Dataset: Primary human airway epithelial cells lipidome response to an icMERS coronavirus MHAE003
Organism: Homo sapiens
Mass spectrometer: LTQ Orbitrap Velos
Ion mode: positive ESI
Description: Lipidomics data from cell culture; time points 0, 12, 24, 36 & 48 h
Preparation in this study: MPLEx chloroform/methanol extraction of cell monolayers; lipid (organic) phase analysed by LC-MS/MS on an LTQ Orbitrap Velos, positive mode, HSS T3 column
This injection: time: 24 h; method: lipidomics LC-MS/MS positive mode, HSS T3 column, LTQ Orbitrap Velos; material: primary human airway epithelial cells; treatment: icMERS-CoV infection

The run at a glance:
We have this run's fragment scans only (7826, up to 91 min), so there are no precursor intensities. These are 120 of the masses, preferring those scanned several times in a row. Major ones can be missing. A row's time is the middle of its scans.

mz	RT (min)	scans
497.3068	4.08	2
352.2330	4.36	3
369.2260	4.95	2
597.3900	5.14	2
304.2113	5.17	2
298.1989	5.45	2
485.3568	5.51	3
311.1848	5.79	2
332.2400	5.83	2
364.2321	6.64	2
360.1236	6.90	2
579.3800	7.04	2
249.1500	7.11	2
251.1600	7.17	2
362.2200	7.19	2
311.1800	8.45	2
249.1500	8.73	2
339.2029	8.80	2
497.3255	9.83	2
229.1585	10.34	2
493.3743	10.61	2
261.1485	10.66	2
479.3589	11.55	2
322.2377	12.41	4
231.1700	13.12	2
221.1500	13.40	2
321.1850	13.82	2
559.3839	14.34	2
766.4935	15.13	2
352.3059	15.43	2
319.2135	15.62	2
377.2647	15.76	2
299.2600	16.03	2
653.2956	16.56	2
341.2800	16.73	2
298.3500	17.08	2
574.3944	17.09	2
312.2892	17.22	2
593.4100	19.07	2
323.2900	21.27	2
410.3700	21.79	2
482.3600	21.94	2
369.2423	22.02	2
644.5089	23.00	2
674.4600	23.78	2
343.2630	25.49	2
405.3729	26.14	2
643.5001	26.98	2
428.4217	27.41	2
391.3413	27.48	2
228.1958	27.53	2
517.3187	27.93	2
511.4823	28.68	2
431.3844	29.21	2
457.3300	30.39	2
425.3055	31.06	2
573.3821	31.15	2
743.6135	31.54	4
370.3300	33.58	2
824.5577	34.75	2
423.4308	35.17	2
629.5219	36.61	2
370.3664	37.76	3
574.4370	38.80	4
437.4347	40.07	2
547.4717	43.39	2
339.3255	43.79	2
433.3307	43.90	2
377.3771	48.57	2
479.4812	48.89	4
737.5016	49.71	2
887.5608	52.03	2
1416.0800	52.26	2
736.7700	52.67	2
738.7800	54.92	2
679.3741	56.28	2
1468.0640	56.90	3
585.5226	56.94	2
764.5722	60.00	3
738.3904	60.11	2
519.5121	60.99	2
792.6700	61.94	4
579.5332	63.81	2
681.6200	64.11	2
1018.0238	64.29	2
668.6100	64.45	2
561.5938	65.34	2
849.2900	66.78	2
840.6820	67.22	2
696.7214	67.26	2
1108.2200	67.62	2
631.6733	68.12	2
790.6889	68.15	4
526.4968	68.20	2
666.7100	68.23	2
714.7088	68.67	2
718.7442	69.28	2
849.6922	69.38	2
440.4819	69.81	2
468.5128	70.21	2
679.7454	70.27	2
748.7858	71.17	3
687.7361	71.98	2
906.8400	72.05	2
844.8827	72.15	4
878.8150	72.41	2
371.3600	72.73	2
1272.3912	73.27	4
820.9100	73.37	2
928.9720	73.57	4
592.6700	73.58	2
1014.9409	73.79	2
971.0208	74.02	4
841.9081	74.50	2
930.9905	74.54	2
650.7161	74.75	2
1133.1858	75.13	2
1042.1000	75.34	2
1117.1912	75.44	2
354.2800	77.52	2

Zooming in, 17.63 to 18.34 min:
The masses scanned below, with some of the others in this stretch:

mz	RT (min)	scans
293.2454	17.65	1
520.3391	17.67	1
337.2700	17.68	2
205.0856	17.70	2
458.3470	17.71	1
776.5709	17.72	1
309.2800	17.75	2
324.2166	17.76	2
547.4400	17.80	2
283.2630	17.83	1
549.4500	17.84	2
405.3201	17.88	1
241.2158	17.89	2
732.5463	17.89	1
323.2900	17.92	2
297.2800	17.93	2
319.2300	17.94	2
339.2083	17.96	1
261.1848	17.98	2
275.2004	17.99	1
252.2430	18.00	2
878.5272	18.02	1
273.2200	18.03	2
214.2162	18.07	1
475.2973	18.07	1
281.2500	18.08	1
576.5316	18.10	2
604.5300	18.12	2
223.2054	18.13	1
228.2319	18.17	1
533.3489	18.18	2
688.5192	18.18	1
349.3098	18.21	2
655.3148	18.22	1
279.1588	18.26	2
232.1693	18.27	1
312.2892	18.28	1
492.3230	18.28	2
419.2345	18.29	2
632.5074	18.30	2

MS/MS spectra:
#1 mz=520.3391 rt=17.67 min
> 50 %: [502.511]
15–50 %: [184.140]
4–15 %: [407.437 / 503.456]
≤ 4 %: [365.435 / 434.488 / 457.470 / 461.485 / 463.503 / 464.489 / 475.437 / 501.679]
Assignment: Composition C26H51NO7P+; not identified further. This scan alone may not settle the call. Some main peaks are unassigned, so the spectrum may be mixed.

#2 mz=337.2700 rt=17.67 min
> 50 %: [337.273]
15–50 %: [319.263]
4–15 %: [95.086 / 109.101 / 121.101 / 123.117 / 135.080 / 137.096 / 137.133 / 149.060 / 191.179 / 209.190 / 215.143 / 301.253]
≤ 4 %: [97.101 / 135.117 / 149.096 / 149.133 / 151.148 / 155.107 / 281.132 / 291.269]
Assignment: Tentative composition C21H37O3+.
Peak assignments:
- 337.273 C21H37O3+ (precursor)
- 319.263 C21H35O2+ (loss of H2O)
- 301.253 C21H33O+ (loss of 2 H2O)
- 291.269 C20H35O+ (loss of CH2O2)
- 209.190 C14H25O+
- 191.179 C14H23+
- 155.107 C9H15O2+
- 151.148 C11H19+
- 149.133 C11H17+
- 149.096 C10H13O+
- 149.060 C9H9O2+
- 137.133 C10H17+
- 137.096 C9H13O+
- 135.117 C10H15+
- 135.080 C9H11O+
- 123.117 C9H15+
- 121.101 C9H13+
- 109.101 C8H13+
- 97.101 C7H13+
- 95.086 C7H11+

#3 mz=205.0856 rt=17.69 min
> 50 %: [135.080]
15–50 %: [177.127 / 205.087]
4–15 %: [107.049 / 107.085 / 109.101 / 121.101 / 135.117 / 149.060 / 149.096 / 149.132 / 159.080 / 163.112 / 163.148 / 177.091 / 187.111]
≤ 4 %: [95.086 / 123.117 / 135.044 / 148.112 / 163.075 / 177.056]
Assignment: Tentative composition C12H13O3+.
Peak assignments:
- 205.087 C12H13O3+ (precursor)
- 177.091 C11H13O2+ (loss of CO)
- 159.080 C11H11O+ (loss of CH2O2)
- 149.096 C10H13O+ (loss of C2O2)
- 149.060 C9H9O2+ (loss of C3H4O)
- 135.080 C9H11O+ (loss of C3H2O2)
- 121.101 C9H13+ (loss of C3O3)
- 107.085 C8H11+ (loss of C4H2O3)
- 107.049 C7H7O+ (loss of C5H6O2)

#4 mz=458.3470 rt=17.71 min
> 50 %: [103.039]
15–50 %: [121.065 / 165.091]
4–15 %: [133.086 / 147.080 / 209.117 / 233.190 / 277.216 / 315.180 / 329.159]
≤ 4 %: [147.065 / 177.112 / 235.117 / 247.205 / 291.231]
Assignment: [M+NH4]+ of C25H44O6; a weak lead is CCCCCCC(C)(C)c1ccc(OCCOCCOCCOCCOCCO)cc1 or something close to it. Likely class: Benzene and substituted derivatives.
Chance of each structure for C25H44O6 [M+NH4]+:
- CCCCCCC(C)(C)c1ccc(OCCOCCOCCOCCOCCO)cc1 0.39
- CCCCCCCCCc1ccc(OCCOCCOCCOCCOCCO)cc1 0.16
- something else 0.45
Peak assignments:
- 315.180 C16H27O6+
- 233.190 C16H25O+
- 209.117 C12H17O3+
- 165.091 C10H13O2+
- 147.080 C10H11O+
- 121.065 C8H9O+
- 103.039 C4H7O3+

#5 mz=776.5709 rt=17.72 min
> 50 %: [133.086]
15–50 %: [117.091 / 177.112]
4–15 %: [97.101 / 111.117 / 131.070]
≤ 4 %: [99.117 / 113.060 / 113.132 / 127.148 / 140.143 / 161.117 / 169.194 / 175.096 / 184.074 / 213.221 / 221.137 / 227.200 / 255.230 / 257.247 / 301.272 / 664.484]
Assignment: [M+NH4]+ of C38H78O14; a weak lead is CCCCCCCCCCCCOCCOCCOCCOCCOCCOCCOCCOCCOCCOCCOCCOCCOCCO or something close to it. Likely class: Organooxygen compounds.
Peak assignments:
- 177.112 C8H17O4+
- 133.086 C6H13O3+
- 131.070 C6H11O3+
- 117.091 C6H13O2+
- 111.117 C8H15+
- 97.101 C7H13+

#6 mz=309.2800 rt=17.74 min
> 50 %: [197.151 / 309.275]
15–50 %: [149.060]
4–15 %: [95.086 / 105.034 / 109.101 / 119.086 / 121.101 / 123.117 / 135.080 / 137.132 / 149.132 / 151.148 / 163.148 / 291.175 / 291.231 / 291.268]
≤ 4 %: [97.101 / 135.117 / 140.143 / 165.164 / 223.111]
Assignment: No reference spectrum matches. Formula: undetermined. Small ions: 163.148 C12H19+, 151.148 C11H19+, 149.132 C11H17+, 137.132 C10H17+, 123.117 C9H15+, 121.101 C9H13+, 109.101 C8H13+, 95.086 C7H11+.

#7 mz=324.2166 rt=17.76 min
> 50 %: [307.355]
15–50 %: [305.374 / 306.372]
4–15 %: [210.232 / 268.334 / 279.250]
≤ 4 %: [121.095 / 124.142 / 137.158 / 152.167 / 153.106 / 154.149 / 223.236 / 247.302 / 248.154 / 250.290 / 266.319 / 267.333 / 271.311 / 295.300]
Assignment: Tentative composition C18H30NO4+. This scan alone may not settle the call. Some main peaks are unassigned, so the spectrum may be mixed.

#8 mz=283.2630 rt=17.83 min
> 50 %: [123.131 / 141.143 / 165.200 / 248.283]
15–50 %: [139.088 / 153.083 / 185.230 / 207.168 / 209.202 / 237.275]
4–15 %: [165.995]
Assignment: Tentative composition C18H35O2+. Some main peaks are unassigned, so the spectrum may be mixed.

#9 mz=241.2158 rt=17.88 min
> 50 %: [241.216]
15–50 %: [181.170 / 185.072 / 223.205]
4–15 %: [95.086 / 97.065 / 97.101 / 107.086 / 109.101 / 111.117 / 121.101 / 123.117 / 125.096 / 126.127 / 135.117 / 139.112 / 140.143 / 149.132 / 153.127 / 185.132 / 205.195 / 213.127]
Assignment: C15H29O2+; most likely C15H28O2 as [M+H]+. No structure assigned.
Peak assignments:
- 241.216 C15H29O2+ (precursor)
- 223.205 C15H27O+ (loss of H2O)
- 205.195 C15H25+ (loss of 2 H2O)
- 153.127 C10H17O+ (loss of C5H12O)
- 139.112 C9H15O+
- 125.096 C8H13O+
- 123.117 C9H15+
- 121.101 C9H13+
- 111.117 C8H15+
- 109.101 C8H13+
- 107.086 C8H11+
- 97.101 C7H13+
- 97.065 C6H9O+
- 95.086 C7H11+

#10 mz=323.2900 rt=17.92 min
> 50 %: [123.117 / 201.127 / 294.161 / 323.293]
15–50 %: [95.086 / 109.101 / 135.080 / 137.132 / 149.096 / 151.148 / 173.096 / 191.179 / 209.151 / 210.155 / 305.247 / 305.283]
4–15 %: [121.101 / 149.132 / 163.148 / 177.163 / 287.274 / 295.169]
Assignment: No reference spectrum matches. Formula: undetermined. Small ions: 123.117 C9H15+, 121.101 C9H13+, 109.101 C8H13+, 95.086 C7H11+.

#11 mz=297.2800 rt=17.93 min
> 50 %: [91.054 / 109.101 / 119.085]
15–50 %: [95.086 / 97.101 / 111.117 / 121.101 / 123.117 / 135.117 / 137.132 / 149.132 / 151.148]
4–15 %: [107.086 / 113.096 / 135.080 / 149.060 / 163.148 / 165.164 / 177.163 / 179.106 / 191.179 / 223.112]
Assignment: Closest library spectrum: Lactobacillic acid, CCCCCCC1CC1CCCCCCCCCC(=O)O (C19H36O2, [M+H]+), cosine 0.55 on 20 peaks; too weak to name it. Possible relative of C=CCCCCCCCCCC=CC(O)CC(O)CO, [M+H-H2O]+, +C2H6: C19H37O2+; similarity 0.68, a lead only. Formula candidates: C19H37O2+, score 0.29. Small ions: 165.164 C12H21+, 151.148 C11H19+, 137.132 C10H17+, 123.117 C9H15+, 111.117 C8H15+, 109.101 C8H13+, 97.101 C7H13+, 95.086 C7H11+, 91.054 C7H7+.

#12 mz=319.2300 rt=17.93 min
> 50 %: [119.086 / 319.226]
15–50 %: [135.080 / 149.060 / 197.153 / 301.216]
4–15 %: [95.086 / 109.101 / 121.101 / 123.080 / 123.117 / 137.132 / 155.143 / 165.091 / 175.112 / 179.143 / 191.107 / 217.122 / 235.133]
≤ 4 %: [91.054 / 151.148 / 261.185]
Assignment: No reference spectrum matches. Formula candidates: C17H35O3S+, score 0.80. If right, neutral C17H34O3S, [M+H]+. Under C17H35O3S+: assigned ions: 197.153 C12H21O2+, 155.143 C10H19O+, 151.148 C11H19+, 137.132 C10H17+, 135.080 C9H11O+, 123.117 C9H15+, 123.080 C8H11O+, 121.101 C9H13+, 119.086 C9H11+, 109.101 C8H13+, 95.086 C7H11+, 91.054 C7H7+.

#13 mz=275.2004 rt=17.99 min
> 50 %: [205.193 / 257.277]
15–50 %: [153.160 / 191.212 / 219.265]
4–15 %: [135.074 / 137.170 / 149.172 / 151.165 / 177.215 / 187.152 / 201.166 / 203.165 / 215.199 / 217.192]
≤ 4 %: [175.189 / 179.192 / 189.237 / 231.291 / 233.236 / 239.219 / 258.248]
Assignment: Tentative composition C18H27O2+. This scan alone may not settle the call. Some main peaks are unassigned, so the spectrum may be mixed.

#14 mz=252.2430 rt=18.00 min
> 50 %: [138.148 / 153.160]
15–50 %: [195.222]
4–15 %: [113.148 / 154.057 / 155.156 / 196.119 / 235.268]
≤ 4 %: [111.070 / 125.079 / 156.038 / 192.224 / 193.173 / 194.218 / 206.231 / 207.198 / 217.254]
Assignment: Composition C15H30N3+; not identified further. This scan alone may not settle the call. Some main peaks are unassigned, so the spectrum may be mixed.

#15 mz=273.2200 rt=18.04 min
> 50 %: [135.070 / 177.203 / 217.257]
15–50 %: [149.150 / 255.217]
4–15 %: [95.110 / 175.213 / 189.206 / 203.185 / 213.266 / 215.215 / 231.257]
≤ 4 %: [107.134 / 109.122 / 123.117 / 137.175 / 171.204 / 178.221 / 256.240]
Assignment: Composition C19H29O+; not identified further. This scan alone may not settle the call. Some main peaks are unassigned, so the spectrum may be mixed.

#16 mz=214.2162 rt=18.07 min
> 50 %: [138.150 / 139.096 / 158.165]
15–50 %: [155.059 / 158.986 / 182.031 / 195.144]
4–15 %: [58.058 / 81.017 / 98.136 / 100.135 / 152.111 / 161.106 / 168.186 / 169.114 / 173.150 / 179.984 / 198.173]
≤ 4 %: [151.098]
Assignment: Tentative composition C13H28NO+. This scan alone may not settle the call. Some main peaks are unassigned, so the spectrum may be mixed.

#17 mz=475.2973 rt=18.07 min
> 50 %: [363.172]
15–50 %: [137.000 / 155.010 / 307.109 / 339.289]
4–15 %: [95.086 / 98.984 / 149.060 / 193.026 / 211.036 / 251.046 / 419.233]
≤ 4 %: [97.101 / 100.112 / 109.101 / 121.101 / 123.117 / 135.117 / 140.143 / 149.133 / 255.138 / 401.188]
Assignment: Tentative composition C28H44O4P+. Likely class: Organic phosphoric acids and derivatives.
Chance of each structure for C28H43O4P [M+H]+:
- CC(C)(C)CC(C)(C)c1ccc(OP(=O)(O)Oc2ccc(C(C)(C)CC(C)(C)C)cc2)cc1 0.21
- bis(2,4-ditert-butylphenyl) hydrogen phosphate, CC(C)(C)c1ccc(OP(=O)(O)Oc2ccc(C(C)(C)C)cc2C(C)(C)C)c(C(C)(C)C)c1 0.09
- CC(C)(C)CC(C)(C)c1ccccc1OP(=O)(O)Oc1ccccc1C(C)(C)CC(C)(C)C 0.04
- something else 0.66
Peak assignments:
- 419.233 C24H36O4P+ (loss of C4H8)
- 363.172 C20H28O4P+
- 307.109 C16H20O4P+
- 251.046 C12H12O4P+
- 137.000 C3H6O4P+
- 98.984 H4O4P+
- 95.086 C7H11+

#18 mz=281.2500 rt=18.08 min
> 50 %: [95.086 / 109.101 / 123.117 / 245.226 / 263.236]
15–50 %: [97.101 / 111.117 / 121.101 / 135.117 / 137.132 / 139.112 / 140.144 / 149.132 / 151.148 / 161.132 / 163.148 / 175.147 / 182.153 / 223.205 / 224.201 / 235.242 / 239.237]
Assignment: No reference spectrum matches. Formula: undetermined.

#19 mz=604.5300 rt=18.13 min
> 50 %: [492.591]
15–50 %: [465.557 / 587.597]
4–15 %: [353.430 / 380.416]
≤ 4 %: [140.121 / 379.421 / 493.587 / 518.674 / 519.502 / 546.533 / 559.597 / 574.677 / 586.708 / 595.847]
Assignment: Likely inorganic or metal-containing ion. This scan alone may not settle the call.

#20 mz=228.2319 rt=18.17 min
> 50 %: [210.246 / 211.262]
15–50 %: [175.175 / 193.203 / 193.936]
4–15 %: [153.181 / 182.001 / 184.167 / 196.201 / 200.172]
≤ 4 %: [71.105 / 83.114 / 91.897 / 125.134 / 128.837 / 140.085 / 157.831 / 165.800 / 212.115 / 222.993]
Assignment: Tentative composition C14H30NO+. This scan alone may not settle the call. Some main peaks are unassigned, so the spectrum may be mixed.

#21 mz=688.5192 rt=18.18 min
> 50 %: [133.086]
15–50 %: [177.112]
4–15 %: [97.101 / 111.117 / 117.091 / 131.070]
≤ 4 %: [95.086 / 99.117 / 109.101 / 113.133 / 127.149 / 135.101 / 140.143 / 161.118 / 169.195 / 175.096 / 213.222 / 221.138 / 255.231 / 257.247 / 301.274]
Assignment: [M+NH4]+ of C34H70O12; a weak lead is CCCCCCCCCCCCOCCOCCOCCOCCOCCOCCOCCOCCOCCOCCOCCO or something close to it. Likely class: Organooxygen compounds.
Peak assignments:
- 177.112 C8H17O4+
- 133.086 C6H13O3+
- 131.070 C6H11O3+
- 117.091 C6H13O2+
- 111.117 C8H15+
- 97.101 C7H13+

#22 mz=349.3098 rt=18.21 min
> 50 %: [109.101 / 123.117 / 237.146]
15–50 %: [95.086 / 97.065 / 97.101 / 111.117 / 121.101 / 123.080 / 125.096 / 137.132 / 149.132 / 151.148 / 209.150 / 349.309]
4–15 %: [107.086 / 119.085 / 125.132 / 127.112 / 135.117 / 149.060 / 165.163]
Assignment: Composition C23H41O2+; not identified further.
Peak assignments:
- 349.309 C23H41O2+ (precursor)
- 165.163 C12H21+
- 151.148 C11H19+
- 149.132 C11H17+
- 137.132 C10H17+
- 135.117 C10H15+
- 127.112 C8H15O+
- 125.132 C9H17+
- 125.096 C8H13O+
- 123.117 C9H15+
- 123.080 C8H11O+
- 121.101 C9H13+
- 119.085 C9H11+
- 111.117 C8H15+
- 109.101 C8H13+
- 107.086 C8H11+
- 97.101 C7H13+
- 97.065 C6H9O+
- 95.086 C7H11+

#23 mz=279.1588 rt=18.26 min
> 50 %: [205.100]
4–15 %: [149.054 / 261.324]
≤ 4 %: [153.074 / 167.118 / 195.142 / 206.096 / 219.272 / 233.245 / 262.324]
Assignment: Composition C16H23O4+; not identified further. This scan alone may not settle the call.

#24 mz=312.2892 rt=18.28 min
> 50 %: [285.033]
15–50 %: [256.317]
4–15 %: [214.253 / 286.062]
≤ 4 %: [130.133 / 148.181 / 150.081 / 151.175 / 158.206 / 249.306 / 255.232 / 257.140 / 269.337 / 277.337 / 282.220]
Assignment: Composition C19H38NO2+; not identified further. Some main peaks are unassigned, so the spectrum may be mixed.

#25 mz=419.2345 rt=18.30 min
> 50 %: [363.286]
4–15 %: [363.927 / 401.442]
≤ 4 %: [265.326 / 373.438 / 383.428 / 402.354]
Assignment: Composition C24H36O4P+; not identified further. This scan alone may not settle the call. Some main peaks are unassigned, so the spectrum may be mixed.

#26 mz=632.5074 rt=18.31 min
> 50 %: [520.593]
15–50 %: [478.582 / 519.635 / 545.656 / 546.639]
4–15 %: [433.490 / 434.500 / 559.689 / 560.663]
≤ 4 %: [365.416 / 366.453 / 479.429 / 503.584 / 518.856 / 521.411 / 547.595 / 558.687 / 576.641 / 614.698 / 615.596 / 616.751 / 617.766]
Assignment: Likely inorganic or metal-containing ion.

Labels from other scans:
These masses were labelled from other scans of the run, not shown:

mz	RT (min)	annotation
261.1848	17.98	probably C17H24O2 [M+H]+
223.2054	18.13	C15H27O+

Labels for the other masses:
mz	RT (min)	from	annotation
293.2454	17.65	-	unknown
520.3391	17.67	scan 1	probably C26H51NO7P+ (the spectrum may be mixed)
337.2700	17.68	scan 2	tentatively C21H37O3+
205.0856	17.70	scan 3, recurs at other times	tentatively C12H13O3+ (perhaps background, or a peak's tail)
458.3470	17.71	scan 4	tentatively CCCCCCC(C)(C)c1ccc(OCCOCCOCCOCCOCCO)cc1 or an isomer, C25H44O6 [M+NH4]+, usually a lab contaminant
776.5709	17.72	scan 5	tentatively CCCCCCCCCCCCOCCOCCOCCOCCOCCOCCOCCOCCOCCOCCOCCOCCOCCO or an isomer, C38H78O14 [M+NH4]+, usually a lab contaminant
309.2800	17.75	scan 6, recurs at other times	unknown (perhaps background, or a peak's tail)
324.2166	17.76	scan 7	tentatively C18H30NO4+ (the spectrum may be mixed)
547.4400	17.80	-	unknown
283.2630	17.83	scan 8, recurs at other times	tentatively C18H35O2+ (the spectrum may be mixed) (perhaps background, or a peak's tail)
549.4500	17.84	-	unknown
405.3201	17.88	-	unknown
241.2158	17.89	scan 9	probably C15H28O2 [M+H]+
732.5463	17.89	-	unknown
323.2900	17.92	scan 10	unknown
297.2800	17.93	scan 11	unknown
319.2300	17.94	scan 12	unknown
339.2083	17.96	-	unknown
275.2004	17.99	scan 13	tentatively C18H27O2+ (the spectrum may be mixed)
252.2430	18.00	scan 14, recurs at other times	probably C15H30N3+ (the spectrum may be mixed) (perhaps background, or a peak's tail)
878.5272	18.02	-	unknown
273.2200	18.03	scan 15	probably C19H29O+ (the spectrum may be mixed)
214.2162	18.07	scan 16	tentatively C13H28NO+ (the spectrum may be mixed)
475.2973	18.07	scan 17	tentatively C28H44O4P+
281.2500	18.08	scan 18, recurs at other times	unknown (perhaps background, or a peak's tail)
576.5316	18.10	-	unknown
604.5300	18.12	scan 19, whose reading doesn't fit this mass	unknown
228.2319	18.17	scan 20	tentatively C14H30NO+ (the spectrum may be mixed)
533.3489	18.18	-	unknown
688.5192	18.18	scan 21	tentatively CCCCCCCCCCCCOCCOCCOCCOCCOCCOCCOCCOCCOCCOCCOCCO or an isomer, C34H70O12 [M+NH4]+, usually a lab contaminant
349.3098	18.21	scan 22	C23H41O2+
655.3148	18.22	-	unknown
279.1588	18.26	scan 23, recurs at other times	probably C16H23O4+ (perhaps background, or a peak's tail)
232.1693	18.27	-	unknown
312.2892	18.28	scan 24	probably C19H38NO2+ (the spectrum may be mixed)
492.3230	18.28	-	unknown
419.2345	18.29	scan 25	probably C24H36O4P+ (the spectrum may be mixed)
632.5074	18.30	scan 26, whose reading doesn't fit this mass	unknown